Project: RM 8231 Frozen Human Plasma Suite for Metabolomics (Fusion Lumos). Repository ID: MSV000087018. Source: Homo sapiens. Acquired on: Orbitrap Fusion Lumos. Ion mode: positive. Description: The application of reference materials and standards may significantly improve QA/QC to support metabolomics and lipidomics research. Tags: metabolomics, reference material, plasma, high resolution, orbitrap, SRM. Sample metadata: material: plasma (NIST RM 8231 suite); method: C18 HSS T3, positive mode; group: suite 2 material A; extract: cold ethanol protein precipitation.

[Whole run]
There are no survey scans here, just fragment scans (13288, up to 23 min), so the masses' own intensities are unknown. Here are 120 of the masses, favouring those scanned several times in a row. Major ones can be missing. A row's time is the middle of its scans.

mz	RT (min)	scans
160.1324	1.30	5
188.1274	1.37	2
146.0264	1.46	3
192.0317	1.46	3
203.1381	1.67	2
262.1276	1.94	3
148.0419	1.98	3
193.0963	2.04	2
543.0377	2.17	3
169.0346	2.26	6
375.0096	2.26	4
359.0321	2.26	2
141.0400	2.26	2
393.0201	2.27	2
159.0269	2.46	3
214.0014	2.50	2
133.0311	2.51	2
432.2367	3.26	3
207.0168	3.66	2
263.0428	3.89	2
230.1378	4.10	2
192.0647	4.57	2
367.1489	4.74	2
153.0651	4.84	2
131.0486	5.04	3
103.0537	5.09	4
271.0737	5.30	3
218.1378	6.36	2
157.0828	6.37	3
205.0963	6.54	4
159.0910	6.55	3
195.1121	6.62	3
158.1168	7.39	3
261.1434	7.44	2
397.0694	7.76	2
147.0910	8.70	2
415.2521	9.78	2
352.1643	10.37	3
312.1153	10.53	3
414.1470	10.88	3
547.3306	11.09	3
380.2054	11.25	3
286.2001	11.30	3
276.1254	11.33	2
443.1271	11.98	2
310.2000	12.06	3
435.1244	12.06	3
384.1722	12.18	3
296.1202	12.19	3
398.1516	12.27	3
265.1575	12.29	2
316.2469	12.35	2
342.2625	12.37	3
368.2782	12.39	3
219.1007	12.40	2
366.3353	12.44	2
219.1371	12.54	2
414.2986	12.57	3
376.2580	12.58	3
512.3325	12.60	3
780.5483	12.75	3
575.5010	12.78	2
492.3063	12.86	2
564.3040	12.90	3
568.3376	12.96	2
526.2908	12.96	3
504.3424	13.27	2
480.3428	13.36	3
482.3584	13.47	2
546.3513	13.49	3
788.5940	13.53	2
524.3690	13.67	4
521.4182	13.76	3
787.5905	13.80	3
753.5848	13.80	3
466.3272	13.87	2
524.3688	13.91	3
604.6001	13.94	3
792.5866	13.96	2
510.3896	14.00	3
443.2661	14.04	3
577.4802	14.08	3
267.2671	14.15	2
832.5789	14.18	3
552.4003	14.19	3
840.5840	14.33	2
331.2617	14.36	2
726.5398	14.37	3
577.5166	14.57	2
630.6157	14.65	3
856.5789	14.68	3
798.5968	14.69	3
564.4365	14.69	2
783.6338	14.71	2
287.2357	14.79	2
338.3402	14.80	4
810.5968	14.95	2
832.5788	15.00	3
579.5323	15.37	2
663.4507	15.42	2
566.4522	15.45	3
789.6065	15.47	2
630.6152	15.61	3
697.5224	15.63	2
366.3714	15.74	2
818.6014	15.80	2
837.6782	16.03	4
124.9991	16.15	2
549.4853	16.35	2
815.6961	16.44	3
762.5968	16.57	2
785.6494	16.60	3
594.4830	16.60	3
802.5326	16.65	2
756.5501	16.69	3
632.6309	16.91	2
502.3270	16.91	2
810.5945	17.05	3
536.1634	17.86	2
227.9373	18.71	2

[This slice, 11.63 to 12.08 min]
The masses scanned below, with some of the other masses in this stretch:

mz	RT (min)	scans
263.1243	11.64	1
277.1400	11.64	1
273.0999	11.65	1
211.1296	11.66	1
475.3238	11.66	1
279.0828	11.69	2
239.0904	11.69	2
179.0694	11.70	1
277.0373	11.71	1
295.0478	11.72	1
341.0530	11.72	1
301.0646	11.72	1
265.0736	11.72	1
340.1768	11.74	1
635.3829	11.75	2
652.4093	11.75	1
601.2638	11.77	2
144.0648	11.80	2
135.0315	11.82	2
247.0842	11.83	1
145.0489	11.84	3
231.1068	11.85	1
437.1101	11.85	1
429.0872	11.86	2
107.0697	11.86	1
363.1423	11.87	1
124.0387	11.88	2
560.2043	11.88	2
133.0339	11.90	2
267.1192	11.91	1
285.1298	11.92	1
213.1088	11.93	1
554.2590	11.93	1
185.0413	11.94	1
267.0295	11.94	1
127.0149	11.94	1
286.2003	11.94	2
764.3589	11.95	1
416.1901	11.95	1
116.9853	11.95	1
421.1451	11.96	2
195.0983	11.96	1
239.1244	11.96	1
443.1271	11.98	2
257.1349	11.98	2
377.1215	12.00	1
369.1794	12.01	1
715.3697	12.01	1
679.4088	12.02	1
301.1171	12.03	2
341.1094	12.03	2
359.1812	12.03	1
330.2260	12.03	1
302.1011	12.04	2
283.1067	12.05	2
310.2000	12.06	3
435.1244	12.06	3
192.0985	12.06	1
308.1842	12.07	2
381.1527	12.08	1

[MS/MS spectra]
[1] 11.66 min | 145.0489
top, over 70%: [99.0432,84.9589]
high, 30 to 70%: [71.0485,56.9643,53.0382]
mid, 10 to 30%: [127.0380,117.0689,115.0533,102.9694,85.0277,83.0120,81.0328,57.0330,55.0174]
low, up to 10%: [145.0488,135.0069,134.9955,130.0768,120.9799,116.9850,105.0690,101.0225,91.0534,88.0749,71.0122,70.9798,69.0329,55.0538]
Composition C6H9O4+; not identified further. Possibly formed in the source. (p = 0.99).
Annotated peaks: 145.0488 = precursor | 127.0380 = C6H7O3+ (loss of H2O) | 101.0225 = C4H5O3+ (loss of C2H4O) | 99.0432 = C5H7O2+ (loss of CH2O2) | 85.0277 = C4H5O2+ (loss of C2H4O2) | 83.0120 = C4H3O2+ (loss of C2H6O2) | 81.0328 = C5H5O+ (loss of CH2O2 + H2O) | 71.0485 = C4H7O+ (loss of C2H2O3) | 71.0122 = C3H3O2+ (loss of C3H6O2) | 69.0329 = C4H5O+ (loss of C2H4O3) | 57.0330 = C3H5O+ (loss of C3H4O3) | 55.0174 = C3H3O+ (loss of C3H6O3) | 53.0382 = C4H5+ (loss of C2H4O4)

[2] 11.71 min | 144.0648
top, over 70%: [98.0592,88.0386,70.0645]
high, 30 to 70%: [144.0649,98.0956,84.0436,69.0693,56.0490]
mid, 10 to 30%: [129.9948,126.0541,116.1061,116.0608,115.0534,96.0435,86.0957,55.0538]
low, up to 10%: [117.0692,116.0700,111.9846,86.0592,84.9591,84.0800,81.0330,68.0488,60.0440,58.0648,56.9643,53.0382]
Composition C6H10NO3+; not identified further. (p = 0.98).
Annotated peaks: 144.0649 = precursor | 126.0541 = C6H8NO2+ (loss of H2O) | 116.0700 = C5H10NO2+ (loss of CO) | 98.0592 = C5H8NO+ (loss of CH2O2) | 96.0435 = C5H6NO+ (loss of CH4O2) | 88.0386 = C3H6NO2+ (loss of C3H4O) | 86.0592 = C4H8NO+ (loss of C2H2O2) | 84.0436 = C4H6NO+ (loss of C2H4O2) | 81.0330 = C5H5O+ (loss of CH5NO2) | 70.0645 = C4H8N+ (loss of C2H2O3) | 69.0693 = C5H9+ (loss of CHNO3) | 68.0488 = C4H6N+ (loss of C2H4O3) | 60.0440 = C2H6NO+ (loss of C4H4O2) | 58.0648 = C3H8N+ (loss of C3H2O3) | 56.0490 = C3H6N+ (loss of C3H4O3) | 55.0538 = C4H7+ (loss of C2H3NO3) | 53.0382 = C4H5+ (loss of C2H5NO3)

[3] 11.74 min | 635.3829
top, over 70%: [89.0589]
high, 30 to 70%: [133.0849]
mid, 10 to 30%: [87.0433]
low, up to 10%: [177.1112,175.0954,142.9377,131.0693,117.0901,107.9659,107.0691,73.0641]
[M+H]+ of C28H58O15, probably HO-PEG14-OH, OCCOCCOCCOCCOCCOCCOCCOCCOCCOCCOCCOCCOCCOCCO. (p = 0.83). Likely class: Organooxygen compounds.
Annotated peaks: 177.1112 = C8H17O4+ | 133.0849 = C6H13O3+ | 89.0589 = C4H9O2+ | 87.0433 = C4H7O2+
Possible structures for C28H58O15 [M+H]+ (probability): HO-PEG14-OH, OCCOCCOCCOCCOCCOCCOCCOCCOCCOCCOCCOCCOCCOCCO 0.83 | other 0.17

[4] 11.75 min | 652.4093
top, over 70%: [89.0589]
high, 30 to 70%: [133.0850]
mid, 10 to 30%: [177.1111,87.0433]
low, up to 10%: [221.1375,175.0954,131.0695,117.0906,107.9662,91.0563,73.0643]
Elutes with scan 3, and the two masses fit one molecule, C28H58O15, as [M+H]+ there and [M+NH4]+ here. Formula C28H58O15, ion [M+NH4]+. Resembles HO-PEG14-OH (OCCOCCOCCOCCOCCOCCOCCOCCOCCOCCOCCOCCOCCOCCO) but not peak for peak; possibly an isomer.
Annotated peaks: 221.1375 = C10H21O5+ | 177.1111 = C8H17O4+ | 175.0954 = C8H15O4+ | 133.0850 = C6H13O3+ | 131.0695 = C6H11O3+ | 117.0906 = C6H13O2+ | 89.0589 = C4H9O2+ | 87.0433 = C4H7O2+ | 73.0643 = C4H9O+

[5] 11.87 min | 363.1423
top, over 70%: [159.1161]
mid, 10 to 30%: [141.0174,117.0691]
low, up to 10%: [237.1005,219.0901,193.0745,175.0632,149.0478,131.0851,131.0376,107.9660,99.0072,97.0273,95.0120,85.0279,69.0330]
Composition C19H23O7+; not identified further. (p = 0.98).
Annotated peaks: 159.1161 = C12H15+ | 141.0174 = C6H5O4+ | 117.0691 = C9H9+ | 95.0120 = C5H3O2+

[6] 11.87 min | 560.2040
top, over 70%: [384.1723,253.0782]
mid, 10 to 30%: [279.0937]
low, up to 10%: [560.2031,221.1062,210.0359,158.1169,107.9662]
Ion C27H34N3O8S+, likely [M+H]+ of C27H33N3O8S; structure open. (p = 0.99). Likely class: Benzothiazepines.
Annotated peaks: 560.2031 = precursor | 279.0937 = C17H15N2S+ | 253.0782 = C15H13N2S+ | 221.1062 = C15H13N2+ | 158.1169 = C8H16NO2+
Possible structures for C27H33N3O8S [M+H]+ (probability): O=C(O)C1OC(OCCOCCN2CCN(C3=Nc4ccccc4Sc4ccccc43)CC2)C(O)C(O)C1O (in silico) 0.22 | O=COC1OC(OCCOCCN2CCN(C3=Nc4ccccc4Sc4ccccc43)CC2)C(O)C(O)C1O 0.03 | other 0.75

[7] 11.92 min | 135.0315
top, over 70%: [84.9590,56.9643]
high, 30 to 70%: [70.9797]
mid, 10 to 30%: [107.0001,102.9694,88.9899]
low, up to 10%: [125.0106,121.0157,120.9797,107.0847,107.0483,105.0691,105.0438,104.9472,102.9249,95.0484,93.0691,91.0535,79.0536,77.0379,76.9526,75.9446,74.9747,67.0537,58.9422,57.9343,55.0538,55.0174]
Precursor loses C2H4 to 107.0001, C2H6O to 88.9899.

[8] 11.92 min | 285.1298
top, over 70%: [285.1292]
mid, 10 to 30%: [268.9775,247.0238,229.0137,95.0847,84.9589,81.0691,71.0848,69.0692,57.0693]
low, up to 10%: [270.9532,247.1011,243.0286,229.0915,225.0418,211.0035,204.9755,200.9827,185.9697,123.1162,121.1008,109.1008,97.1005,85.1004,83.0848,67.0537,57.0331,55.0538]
By mass alone: 123.1162 C9H15+, 121.1008 C9H13+, 109.1008 C8H13+, 97.1005 C7H13+, 95.0847 C7H11+, 85.1004 C6H13+, 83.0848 C6H11+, 81.0691 C6H9+, 71.0848 C5H11+, 69.0692 C5H9+, 67.0537 C5H7+, 57.0693 C4H9+, 57.0331 C3H5O+, 55.0538 C4H7+.

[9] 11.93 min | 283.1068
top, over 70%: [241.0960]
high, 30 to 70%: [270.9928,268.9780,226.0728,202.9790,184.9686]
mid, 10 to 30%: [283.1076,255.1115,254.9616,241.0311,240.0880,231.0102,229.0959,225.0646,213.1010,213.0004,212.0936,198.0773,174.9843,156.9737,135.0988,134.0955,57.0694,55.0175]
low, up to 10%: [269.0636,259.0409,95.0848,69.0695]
Ion formula probably C16H15N2O3+. (p = 0.74).
Annotated peaks: 283.1076 = precursor | 255.1115 = C15H15N2O2+ (loss of CO) | 241.0960 = C14H13N2O2+ (loss of C2H2O) | 240.0880 = C14H12N2O2+• | 229.0959 = C13H13N2O2+ (loss of C3H2O) | 226.0728 = C13H10N2O2+• | 225.0646 = C13H9N2O2+ (loss of C3H6O) | 213.1010 = C13H13N2O+ (loss of C3H2O2) | 212.0936 = C13H12N2O+• | 198.0773 = C12H10N2O+• | 69.0695 = C5H9+ | 57.0694 = C4H9+ | 55.0175 = C3H3O+

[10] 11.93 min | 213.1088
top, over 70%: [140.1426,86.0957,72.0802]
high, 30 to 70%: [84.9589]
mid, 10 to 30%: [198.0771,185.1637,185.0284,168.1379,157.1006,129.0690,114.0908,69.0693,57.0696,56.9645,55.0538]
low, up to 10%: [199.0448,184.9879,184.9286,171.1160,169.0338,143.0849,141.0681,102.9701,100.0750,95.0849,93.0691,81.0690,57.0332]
By mass alone: 72.0802 C4H10N+, 69.0693 C5H9+, 57.0696 C4H9+, 57.0332 C3H5O+, 55.0538 C4H7+.

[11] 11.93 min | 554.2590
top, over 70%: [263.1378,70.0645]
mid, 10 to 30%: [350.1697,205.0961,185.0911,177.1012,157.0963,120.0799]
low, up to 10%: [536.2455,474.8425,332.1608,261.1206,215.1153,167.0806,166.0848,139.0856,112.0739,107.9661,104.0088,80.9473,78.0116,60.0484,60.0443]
[M+H]+ of C28H35N5O7; probably NCC(=O)NC(Cc1ccccc1)C(=O)NC(CO)C(=O)N1CCCC1C(=O)NC(Cc1ccccc1)C(=O)O or a near isomer. (p = 0.76). Likely class: Polypeptides.
Annotated peaks: 263.1378 = C14H19N2O3+ | 205.0961 = C11H13N2O2+ | 185.0911 = C8H13N2O3+ | 177.1012 = C10H13N2O+ | 166.0848 = C9H12NO2+ | 157.0963 = C7H13N2O2+ | 139.0856 = C7H11N2O+ | 120.0799 = C8H10N+ | 70.0645 = C4H8N+

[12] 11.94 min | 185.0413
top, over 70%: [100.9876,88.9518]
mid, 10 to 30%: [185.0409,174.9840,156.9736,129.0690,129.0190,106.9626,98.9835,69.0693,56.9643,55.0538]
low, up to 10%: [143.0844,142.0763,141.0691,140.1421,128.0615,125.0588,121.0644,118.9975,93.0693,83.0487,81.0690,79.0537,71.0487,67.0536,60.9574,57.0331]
Ion formula probably C6H10NaO5+. Another ion of the same compound would help confirm this.

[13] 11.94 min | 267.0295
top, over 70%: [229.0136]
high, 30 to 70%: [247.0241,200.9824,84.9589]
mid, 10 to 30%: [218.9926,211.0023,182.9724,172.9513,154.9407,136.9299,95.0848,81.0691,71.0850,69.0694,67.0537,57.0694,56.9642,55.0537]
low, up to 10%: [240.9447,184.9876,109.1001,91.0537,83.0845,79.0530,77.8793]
Reads as metal adduct ion. (p = 0.58)

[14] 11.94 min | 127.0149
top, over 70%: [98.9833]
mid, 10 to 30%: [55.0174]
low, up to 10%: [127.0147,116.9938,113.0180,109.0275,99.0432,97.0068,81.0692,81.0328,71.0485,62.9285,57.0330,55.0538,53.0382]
Tentatively Ethyl dihydrogen phosphate, CCOP(=O)(O)O (C2H7O4P, [M+H]+). (p = 0.60).
Annotated peaks: 127.0147 = precursor | 98.9833 = H4O4P+ (loss of C2H4)
Possible structures for C2H7O4P [M+H]+ (probability): Ethyl dihydrogen phosphate, CCOP(=O)(O)O 0.60 | other 0.40

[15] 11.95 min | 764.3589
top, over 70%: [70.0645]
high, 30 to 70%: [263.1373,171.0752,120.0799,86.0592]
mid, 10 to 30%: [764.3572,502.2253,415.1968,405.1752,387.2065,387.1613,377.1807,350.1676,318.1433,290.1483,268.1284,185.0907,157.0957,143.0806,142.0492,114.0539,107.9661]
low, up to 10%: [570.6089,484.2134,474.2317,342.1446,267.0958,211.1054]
By mass alone: 171.0752 C7H11N2O3+, 157.0957 C7H13N2O2+, 143.0806 C6H11N2O2+, 142.0492 C6H8NO3+, 120.0799 C8H10N+, 114.0539 C5H8NO2+, 86.0592 C4H8NO+, 70.0645 C4H8N+.

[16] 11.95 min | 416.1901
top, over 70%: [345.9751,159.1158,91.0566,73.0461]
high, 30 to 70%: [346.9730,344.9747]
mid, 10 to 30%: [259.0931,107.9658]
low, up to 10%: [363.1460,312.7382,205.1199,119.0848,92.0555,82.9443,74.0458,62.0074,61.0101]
By mass alone: 159.1158 C12H15+, 119.0848 C9H11+.

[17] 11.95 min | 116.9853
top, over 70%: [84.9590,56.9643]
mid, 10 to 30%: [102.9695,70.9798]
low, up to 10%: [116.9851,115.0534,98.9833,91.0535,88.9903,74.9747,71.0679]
Reads as inorganic or metal-containing ion. (p = 0.80)

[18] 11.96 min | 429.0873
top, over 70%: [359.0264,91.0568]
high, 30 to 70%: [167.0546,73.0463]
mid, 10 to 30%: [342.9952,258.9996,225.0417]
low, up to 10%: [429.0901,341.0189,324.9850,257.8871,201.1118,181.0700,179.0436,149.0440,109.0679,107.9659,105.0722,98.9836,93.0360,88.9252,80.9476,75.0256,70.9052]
Reads as siloxane background ion. (p = 0.95)

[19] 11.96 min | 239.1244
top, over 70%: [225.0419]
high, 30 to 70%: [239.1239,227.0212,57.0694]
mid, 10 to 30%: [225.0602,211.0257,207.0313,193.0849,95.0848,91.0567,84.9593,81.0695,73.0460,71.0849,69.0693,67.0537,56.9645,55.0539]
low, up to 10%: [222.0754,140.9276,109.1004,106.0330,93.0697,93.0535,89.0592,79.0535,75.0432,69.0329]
Ion formula probably C11H20NaO4+. This spectrum alone may not be enough to confirm it.

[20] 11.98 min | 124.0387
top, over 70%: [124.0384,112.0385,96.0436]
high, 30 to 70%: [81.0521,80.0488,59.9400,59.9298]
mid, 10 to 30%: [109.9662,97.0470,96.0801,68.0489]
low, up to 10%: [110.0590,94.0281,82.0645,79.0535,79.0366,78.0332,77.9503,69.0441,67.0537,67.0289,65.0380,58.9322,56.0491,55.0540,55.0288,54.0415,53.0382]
Ion C6H6NO2+, likely [M+H]+ of C6H5NO2; structure open. (p = 0.72).
Annotated peaks: 124.0384 = precursor | 96.0436 = C5H6NO+ (loss of CO) | 80.0488 = C5H6N+ (loss of CO2) | 78.0332 = C5H4N+ (loss of CH2O2) | 68.0489 = C4H6N+ (loss of C2O2) | 53.0382 = C4H5+ (loss of C2HNO2)
Possible structures for C6H5NO2 [M+H]+ (probability): nicotinic acid, O=C(O)c1cccnc1 0.22 | 5-hydroxypyridine-2-carbaldehyde, O=Cc1ccc(O)cn1 0.11 | other 0.67

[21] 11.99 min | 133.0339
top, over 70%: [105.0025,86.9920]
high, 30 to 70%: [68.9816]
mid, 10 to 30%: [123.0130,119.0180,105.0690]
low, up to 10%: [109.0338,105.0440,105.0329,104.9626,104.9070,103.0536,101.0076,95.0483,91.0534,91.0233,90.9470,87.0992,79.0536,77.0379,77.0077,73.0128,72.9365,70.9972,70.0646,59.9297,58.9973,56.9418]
Likely magnesium adduct ion: MgC3H9O4+. (p = 0.97)

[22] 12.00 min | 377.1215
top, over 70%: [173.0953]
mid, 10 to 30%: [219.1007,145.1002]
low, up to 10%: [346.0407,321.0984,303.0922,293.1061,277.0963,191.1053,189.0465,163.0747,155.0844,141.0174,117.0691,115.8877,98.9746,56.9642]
Ion formula probably C19H21O8+. (p = 0.80).
Annotated peaks: 219.1007 = C13H15O3+ (loss of C6H6O5) | 191.1053 = C12H15O2+ (loss of C7H6O6) | 173.0953 = C12H13O+ | 163.0747 = C10H11O2+ | 145.1002 = C11H13+ | 141.0174 = C6H5O4+ | 117.0691 = C9H9+

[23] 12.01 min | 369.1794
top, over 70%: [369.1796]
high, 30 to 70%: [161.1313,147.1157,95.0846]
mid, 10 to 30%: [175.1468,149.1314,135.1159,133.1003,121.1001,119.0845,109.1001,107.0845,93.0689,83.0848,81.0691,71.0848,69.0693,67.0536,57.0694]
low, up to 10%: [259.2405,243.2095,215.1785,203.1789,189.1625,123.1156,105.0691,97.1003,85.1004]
By mass alone: 161.1313 C12H17+, 149.1314 C11H17+, 147.1157 C11H15+, 135.1159 C10H15+, 133.1003 C10H13+, 123.1156 C9H15+, 121.1001 C9H13+, 119.0845 C9H11+, 109.1001 C8H13+, 107.0845 C8H11+, 105.0691 C8H9+, 97.1003 C7H13+, 95.0846 C7H11+, 93.0689 C7H9+, 85.1004 C6H13+, 83.0848 C6H11+, 81.0691 C6H9+, 71.0848 C5H11+, 69.0693 C5H9+, 67.0536 C5H7+, 57.0694 C4H9+.

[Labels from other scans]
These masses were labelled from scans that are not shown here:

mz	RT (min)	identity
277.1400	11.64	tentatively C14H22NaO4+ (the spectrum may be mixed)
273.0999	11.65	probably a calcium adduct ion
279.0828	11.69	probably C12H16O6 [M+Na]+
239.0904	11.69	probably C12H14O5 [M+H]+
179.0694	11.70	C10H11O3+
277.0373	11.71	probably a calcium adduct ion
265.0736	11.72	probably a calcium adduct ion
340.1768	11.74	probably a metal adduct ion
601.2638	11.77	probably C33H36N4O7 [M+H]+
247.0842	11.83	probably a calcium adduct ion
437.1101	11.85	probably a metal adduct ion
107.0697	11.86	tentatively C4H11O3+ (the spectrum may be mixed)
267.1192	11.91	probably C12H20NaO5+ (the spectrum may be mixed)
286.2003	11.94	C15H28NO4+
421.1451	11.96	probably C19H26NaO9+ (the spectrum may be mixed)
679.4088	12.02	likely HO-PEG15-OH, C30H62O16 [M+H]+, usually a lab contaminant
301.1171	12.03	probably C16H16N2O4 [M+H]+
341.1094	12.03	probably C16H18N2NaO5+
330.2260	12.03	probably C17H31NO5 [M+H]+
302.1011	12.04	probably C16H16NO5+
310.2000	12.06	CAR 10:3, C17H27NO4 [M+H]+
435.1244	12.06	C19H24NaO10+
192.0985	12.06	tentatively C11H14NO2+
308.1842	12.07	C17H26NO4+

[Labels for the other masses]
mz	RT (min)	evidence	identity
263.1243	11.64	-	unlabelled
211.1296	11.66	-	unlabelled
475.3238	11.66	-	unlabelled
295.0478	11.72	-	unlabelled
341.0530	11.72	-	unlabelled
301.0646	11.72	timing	probably [M+2Na-H]+ of the molecule that gives 279.0828 (C12H16O6)
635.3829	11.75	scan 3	likely HO-PEG14-OH, C28H58O15 [M+H]+, usually a lab contaminant
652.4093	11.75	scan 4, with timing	probably [M+NH4]+ of the molecule that gives 635.3829 (likely HO-PEG14-OH), usually a lab contaminant
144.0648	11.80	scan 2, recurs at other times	C6H10NO3+ (perhaps background, or a peak's tail)
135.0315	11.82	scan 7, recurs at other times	unlabelled (perhaps background, or a peak's tail)
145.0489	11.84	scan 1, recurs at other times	C6H9O4+ (perhaps background, or a peak's tail)
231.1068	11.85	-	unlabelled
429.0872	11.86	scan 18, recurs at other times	probably a siloxane background ion (perhaps background, or a peak's tail)
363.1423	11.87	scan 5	C19H23O7+
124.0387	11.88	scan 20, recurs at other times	probably C6H5NO2 [M+H]+ (perhaps background, or a peak's tail)
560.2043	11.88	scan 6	probably C27H33N3O8S [M+H]+
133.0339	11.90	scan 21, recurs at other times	probably a magnesium adduct ion (perhaps background, or a peak's tail)
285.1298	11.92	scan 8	unlabelled
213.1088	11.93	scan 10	unlabelled
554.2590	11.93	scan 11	likely NCC(=O)NC(Cc1ccccc1)C(=O)NC(CO)C(=O)N1CCCC1C(=O)NC(Cc1ccccc1)C(=O)O or an isomer, C28H35N5O7 [M+H]+
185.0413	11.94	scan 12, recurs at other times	tentatively C6H10NaO5+ (perhaps background, or a peak's tail)
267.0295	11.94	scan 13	probably a metal adduct ion
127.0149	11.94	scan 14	tentatively Ethyl dihydrogen phosphate, C2H7O4P [M+H]+
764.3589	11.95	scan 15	unlabelled
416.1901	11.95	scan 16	unlabelled
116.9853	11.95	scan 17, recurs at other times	probably an inorganic or metal-containing ion (perhaps background, or a peak's tail)
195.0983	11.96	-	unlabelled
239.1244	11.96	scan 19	tentatively C11H20NaO4+
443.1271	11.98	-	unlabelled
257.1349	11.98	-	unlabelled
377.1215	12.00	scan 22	tentatively C19H21O8+
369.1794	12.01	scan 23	unlabelled
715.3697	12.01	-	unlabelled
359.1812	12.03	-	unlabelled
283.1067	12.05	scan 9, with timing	probably [M+H-H2O]+ of the molecule that gives 301.1171 (C16H16N2O4)
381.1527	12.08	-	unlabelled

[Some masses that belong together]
- At 11.69 min, 2 masses probably come from one molecule, C12H16O6: 279.0828 [M+Na]+ and 301.0646 [M+2Na-H]+.
- At 11.75 min, 2 masses probably come from one molecule, likely HO-PEG14-OH (C28H58O15), usually a lab contaminant: 635.3829 [M+H]+ and 652.4093 [M+NH4]+.
- At 12.03 min, 2 masses probably come from one molecule, C16H16N2O4: 301.1171 [M+H]+ and 283.1067 [M+H-H2O]+.